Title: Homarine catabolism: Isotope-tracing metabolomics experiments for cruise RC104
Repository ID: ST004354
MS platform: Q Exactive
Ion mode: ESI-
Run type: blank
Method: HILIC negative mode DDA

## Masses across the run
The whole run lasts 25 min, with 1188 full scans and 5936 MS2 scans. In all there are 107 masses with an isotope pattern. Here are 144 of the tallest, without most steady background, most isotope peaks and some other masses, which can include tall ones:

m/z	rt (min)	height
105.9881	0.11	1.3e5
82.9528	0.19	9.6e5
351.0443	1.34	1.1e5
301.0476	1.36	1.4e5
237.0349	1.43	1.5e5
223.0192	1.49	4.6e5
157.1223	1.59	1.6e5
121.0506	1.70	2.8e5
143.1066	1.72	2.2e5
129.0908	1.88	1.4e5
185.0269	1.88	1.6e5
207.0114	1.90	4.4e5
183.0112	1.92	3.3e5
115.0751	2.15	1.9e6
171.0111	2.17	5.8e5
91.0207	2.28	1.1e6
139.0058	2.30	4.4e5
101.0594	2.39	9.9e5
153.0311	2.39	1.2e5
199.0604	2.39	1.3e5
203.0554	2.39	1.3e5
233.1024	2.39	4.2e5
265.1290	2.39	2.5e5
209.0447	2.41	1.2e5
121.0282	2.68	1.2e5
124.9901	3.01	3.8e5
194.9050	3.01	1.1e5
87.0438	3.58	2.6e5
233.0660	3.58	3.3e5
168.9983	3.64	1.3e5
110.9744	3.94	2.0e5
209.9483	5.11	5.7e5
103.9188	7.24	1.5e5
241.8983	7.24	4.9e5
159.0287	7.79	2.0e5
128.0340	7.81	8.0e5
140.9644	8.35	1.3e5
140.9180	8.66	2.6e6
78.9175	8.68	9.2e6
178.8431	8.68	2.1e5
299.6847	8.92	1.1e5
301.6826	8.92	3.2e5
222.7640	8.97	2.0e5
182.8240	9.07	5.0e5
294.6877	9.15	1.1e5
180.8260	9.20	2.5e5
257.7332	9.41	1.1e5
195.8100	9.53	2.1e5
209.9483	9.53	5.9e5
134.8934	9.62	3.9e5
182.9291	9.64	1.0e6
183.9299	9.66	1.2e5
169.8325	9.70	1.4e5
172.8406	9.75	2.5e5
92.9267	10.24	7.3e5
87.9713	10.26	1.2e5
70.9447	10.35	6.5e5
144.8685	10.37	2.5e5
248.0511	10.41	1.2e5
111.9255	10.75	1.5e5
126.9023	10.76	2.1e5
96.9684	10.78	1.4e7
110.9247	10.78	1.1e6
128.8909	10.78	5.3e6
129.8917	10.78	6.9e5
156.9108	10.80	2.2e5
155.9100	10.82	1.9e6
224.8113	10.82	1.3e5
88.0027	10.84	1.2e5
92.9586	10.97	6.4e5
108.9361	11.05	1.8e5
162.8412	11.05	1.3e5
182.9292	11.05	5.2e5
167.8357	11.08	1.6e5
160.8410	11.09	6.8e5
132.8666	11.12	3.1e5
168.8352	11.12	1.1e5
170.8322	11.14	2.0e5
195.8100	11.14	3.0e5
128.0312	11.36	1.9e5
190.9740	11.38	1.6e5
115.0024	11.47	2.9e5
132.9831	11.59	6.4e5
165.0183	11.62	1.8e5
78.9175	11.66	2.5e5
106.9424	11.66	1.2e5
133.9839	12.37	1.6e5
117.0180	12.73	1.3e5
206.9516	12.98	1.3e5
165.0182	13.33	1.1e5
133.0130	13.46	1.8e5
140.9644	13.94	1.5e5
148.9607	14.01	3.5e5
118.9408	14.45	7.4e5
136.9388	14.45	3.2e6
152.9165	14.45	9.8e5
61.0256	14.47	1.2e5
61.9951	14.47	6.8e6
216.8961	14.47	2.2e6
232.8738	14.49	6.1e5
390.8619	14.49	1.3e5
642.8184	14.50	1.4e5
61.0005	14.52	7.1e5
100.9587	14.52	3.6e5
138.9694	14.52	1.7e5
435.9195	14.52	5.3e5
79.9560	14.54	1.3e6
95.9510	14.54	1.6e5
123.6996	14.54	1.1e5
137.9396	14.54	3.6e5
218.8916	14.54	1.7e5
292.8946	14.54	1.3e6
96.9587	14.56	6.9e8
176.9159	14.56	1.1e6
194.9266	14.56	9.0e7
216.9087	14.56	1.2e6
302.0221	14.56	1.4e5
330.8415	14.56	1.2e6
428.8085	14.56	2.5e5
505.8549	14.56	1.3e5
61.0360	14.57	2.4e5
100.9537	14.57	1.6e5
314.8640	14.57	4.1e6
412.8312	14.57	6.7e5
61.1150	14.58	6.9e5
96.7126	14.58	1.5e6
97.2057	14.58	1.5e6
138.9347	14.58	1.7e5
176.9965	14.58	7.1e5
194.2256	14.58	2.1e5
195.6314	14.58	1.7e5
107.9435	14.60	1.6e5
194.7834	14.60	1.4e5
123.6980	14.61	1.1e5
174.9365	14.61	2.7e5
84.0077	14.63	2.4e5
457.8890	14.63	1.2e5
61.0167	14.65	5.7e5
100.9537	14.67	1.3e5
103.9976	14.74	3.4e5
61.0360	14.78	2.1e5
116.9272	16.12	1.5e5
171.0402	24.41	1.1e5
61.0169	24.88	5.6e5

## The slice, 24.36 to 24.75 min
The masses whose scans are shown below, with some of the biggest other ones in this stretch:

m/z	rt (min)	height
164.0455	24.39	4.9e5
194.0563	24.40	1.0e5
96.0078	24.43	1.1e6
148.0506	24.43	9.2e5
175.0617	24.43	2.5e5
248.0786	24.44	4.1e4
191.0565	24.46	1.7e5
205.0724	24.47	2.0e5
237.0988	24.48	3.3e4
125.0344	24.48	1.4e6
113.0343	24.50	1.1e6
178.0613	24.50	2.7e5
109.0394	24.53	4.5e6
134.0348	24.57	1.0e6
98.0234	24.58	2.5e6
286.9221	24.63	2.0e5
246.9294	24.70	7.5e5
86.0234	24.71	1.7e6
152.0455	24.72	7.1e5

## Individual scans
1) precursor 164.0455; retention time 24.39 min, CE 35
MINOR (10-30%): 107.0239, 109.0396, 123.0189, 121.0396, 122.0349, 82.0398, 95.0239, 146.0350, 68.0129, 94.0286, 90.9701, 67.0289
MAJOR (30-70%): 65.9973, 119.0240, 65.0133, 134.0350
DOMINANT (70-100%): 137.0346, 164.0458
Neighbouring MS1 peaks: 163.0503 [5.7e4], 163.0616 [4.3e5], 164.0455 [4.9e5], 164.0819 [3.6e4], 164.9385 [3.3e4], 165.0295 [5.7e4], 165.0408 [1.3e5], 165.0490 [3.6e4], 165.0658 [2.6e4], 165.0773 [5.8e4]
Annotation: Neutral losses: HCN to 137.0346, CH2O to 134.0350, HNCO to 121.0396, CH3NO to 119.0240.

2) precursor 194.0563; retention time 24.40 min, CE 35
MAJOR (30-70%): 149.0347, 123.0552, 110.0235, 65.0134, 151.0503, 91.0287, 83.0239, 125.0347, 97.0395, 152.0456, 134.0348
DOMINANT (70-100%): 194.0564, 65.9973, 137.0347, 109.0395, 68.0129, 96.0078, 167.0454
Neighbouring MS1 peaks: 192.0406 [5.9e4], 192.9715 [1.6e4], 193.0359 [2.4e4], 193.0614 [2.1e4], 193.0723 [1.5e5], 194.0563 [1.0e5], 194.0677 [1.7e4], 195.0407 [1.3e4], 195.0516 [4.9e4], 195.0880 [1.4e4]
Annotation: Neutral losses: HCN to 167.0454, HNCO to 151.0503, CH3NO to 149.0347, C5H7NO3 to 65.0134.

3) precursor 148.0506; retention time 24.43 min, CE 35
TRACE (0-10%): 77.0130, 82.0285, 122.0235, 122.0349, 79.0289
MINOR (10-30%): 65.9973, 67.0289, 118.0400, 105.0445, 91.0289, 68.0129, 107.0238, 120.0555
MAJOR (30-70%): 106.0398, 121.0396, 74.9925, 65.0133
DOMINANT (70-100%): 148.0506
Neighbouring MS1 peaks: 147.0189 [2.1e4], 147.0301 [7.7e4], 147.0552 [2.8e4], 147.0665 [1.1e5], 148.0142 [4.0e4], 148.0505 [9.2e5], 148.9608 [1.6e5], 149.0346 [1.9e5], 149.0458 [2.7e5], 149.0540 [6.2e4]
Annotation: Neutral losses: HCN to 121.0396, CH2O to 118.0400, C2H2O to 106.0398, HNCO to 105.0445.

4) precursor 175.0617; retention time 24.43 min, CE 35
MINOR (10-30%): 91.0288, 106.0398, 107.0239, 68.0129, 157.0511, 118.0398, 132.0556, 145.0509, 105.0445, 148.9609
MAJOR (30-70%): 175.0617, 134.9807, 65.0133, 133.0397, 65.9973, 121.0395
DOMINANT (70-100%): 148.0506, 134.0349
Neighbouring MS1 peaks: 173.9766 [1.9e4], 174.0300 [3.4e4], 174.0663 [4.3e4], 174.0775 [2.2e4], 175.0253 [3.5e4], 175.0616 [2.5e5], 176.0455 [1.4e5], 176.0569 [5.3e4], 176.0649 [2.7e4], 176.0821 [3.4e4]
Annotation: Tentative composition C7H11O5-. Some main peaks are unassigned, so the spectrum may be mixed.

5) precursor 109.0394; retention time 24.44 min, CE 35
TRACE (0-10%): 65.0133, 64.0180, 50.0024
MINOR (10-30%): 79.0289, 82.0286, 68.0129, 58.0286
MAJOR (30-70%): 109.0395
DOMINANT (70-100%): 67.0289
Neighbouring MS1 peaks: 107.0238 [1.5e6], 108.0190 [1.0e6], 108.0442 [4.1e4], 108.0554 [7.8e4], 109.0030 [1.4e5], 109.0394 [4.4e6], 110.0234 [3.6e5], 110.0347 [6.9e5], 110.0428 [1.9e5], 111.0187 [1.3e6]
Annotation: Neutral losses: HCN to 82.0286, CH2O to 79.0289, C2H2O to 67.0289.

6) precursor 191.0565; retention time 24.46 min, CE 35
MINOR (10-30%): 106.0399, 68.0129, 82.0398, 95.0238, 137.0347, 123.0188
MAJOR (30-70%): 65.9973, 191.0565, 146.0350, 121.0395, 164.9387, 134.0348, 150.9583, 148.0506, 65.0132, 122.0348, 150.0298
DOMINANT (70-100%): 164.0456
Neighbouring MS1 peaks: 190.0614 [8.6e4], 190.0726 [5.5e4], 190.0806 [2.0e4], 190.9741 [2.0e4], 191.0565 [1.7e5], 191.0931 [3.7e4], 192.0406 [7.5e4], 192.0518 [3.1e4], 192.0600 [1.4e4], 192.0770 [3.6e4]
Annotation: Tentative composition C7H11O6-. A better scan would help confirm this. Some main peaks are unassigned, so the spectrum may be mixed.

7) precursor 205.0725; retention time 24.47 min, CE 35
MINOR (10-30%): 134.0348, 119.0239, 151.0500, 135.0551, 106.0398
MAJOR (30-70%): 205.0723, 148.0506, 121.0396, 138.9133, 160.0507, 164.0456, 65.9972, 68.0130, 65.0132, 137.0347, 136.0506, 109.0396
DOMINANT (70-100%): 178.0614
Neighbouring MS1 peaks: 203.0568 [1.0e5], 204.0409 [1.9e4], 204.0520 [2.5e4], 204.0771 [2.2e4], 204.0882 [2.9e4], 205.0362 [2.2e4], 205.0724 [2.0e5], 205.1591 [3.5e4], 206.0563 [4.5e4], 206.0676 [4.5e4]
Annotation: Tentative composition C9H9N4O2-. Possibly formed in the source.

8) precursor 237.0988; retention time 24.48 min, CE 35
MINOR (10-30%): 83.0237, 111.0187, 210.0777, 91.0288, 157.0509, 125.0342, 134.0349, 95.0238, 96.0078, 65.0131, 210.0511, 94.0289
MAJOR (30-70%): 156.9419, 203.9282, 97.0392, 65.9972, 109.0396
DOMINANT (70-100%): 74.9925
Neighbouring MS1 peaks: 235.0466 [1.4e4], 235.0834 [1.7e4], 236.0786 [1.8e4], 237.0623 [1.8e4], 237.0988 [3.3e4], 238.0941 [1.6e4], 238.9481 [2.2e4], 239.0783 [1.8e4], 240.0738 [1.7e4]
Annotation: Unassigned.

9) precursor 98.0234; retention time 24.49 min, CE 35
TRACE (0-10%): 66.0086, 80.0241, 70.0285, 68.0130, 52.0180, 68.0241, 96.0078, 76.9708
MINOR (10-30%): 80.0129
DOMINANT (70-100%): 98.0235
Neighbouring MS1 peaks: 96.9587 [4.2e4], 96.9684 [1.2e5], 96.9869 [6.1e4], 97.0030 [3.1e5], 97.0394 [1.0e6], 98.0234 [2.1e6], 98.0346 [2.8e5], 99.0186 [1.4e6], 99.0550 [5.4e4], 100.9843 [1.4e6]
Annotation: Neutral losses: H2O to 80.0129, CO to 70.0285, CH2O to 68.0130, CH2O2 to 52.0180.

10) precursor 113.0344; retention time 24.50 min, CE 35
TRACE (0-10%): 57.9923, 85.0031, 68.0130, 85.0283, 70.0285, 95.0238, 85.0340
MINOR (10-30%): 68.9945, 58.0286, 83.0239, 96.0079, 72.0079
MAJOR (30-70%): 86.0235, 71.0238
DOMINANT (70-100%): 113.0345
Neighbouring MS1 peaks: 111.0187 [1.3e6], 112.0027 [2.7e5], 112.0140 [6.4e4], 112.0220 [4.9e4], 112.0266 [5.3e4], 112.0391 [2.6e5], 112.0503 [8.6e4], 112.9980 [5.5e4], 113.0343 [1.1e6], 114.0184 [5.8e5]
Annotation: Neutral losses: NH3 to 96.0079, HCN to 86.0235, CH2O to 83.0239, C2H2O to 71.0238.

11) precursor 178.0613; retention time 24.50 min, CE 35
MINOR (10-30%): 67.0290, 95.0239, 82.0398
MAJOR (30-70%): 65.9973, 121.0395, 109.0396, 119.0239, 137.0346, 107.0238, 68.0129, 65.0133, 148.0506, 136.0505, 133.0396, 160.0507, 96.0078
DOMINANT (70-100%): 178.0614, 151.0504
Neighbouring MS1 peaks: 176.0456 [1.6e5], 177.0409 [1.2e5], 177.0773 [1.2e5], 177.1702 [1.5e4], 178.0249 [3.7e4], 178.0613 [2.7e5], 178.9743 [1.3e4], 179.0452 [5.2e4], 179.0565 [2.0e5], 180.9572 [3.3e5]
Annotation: Tentative composition C8H8N3O2-. This spectrum alone may not be enough to confirm it.

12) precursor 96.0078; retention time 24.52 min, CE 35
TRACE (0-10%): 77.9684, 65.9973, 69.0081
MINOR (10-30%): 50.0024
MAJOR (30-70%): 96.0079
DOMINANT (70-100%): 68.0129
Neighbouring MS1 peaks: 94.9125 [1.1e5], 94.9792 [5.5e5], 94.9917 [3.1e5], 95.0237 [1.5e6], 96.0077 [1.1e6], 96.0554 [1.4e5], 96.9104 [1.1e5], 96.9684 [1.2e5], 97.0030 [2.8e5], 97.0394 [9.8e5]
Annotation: Neutral losses: CO to 68.0129, CH2O2 to 50.0024.

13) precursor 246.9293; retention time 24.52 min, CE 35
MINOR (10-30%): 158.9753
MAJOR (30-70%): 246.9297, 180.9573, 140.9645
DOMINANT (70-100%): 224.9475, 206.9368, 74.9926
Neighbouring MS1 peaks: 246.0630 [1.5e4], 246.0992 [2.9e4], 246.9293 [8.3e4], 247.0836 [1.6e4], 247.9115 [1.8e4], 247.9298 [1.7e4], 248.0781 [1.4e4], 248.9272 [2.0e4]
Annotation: Likely inorganic or metal-containing ion.

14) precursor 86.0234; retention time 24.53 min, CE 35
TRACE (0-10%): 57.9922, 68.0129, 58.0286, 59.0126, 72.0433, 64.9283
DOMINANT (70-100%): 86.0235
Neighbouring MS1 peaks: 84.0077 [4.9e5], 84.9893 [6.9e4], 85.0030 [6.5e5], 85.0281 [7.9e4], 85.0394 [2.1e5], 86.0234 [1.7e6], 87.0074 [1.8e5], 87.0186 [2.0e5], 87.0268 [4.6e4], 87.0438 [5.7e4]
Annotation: Neutral losses: H2O to 68.0129, HCN to 59.0126, CO to 58.0286, C2H4 to 57.9922.

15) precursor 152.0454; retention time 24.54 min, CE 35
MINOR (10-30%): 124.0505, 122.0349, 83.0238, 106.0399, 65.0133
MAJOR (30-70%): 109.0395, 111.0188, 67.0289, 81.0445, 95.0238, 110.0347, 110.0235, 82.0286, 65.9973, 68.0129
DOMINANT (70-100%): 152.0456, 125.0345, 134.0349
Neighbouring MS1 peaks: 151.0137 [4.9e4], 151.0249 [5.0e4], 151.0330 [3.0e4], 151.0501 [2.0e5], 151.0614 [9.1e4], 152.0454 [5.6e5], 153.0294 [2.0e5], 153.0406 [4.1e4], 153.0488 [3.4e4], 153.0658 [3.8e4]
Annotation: Tentative composition C6H6N3O2-.

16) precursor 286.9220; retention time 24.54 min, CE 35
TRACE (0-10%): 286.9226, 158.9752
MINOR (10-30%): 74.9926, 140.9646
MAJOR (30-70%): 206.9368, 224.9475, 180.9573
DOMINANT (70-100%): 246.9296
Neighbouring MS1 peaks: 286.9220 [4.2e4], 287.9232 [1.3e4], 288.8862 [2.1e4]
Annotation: Likely inorganic or metal-containing ion.

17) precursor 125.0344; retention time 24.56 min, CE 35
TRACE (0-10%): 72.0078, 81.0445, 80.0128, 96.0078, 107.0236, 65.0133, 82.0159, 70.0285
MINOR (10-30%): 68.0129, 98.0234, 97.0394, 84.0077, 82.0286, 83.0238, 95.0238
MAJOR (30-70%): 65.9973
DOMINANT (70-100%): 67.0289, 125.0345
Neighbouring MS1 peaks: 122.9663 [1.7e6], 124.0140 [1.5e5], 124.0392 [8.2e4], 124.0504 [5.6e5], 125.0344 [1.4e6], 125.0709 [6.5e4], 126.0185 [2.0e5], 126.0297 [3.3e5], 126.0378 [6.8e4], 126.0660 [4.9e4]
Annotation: Neutral losses: HCN to 98.0234, CO to 97.0394, C2H2O to 83.0238, HNCO to 82.0286.

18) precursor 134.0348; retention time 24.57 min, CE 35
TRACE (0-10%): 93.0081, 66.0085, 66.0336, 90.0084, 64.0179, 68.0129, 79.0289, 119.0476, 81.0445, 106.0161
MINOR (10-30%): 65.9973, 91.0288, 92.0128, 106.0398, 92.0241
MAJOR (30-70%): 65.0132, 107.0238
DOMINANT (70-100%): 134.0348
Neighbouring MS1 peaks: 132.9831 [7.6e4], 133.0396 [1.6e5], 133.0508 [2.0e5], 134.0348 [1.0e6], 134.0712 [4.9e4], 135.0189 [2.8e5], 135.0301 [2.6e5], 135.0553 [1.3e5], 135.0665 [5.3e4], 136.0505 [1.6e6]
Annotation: Neutral losses: HCN to 107.0238, CO to 106.0398, C2H2O to 92.0241, HNCO to 91.0288.

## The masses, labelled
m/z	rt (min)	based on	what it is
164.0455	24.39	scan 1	no label
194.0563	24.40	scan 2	no label
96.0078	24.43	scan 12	no label
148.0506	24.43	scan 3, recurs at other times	no label (perhaps background, or a peak's tail)
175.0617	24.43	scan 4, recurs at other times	tentatively C7H11O5- (the spectrum may be mixed) (perhaps background, or a peak's tail)
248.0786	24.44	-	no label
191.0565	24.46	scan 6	tentatively C7H11O6- (the spectrum may be mixed)
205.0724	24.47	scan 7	tentatively C9H9N4O2-
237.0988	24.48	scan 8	no label
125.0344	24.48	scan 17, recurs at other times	no label (perhaps background, or a peak's tail)
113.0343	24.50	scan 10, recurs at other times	no label (perhaps background, or a peak's tail)
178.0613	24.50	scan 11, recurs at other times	tentatively C8H8N3O2- (perhaps background, or a peak's tail)
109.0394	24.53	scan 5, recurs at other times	no label (perhaps background, or a peak's tail)
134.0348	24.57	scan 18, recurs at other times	no label (perhaps background, or a peak's tail)
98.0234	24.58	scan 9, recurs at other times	no label (perhaps background, or a peak's tail)
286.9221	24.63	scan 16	probably an inorganic or metal-containing ion
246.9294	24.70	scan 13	probably an inorganic or metal-containing ion
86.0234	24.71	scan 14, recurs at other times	no label (perhaps background, or a peak's tail)
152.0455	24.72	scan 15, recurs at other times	tentatively C6H6N3O2- (perhaps background, or a peak's tail)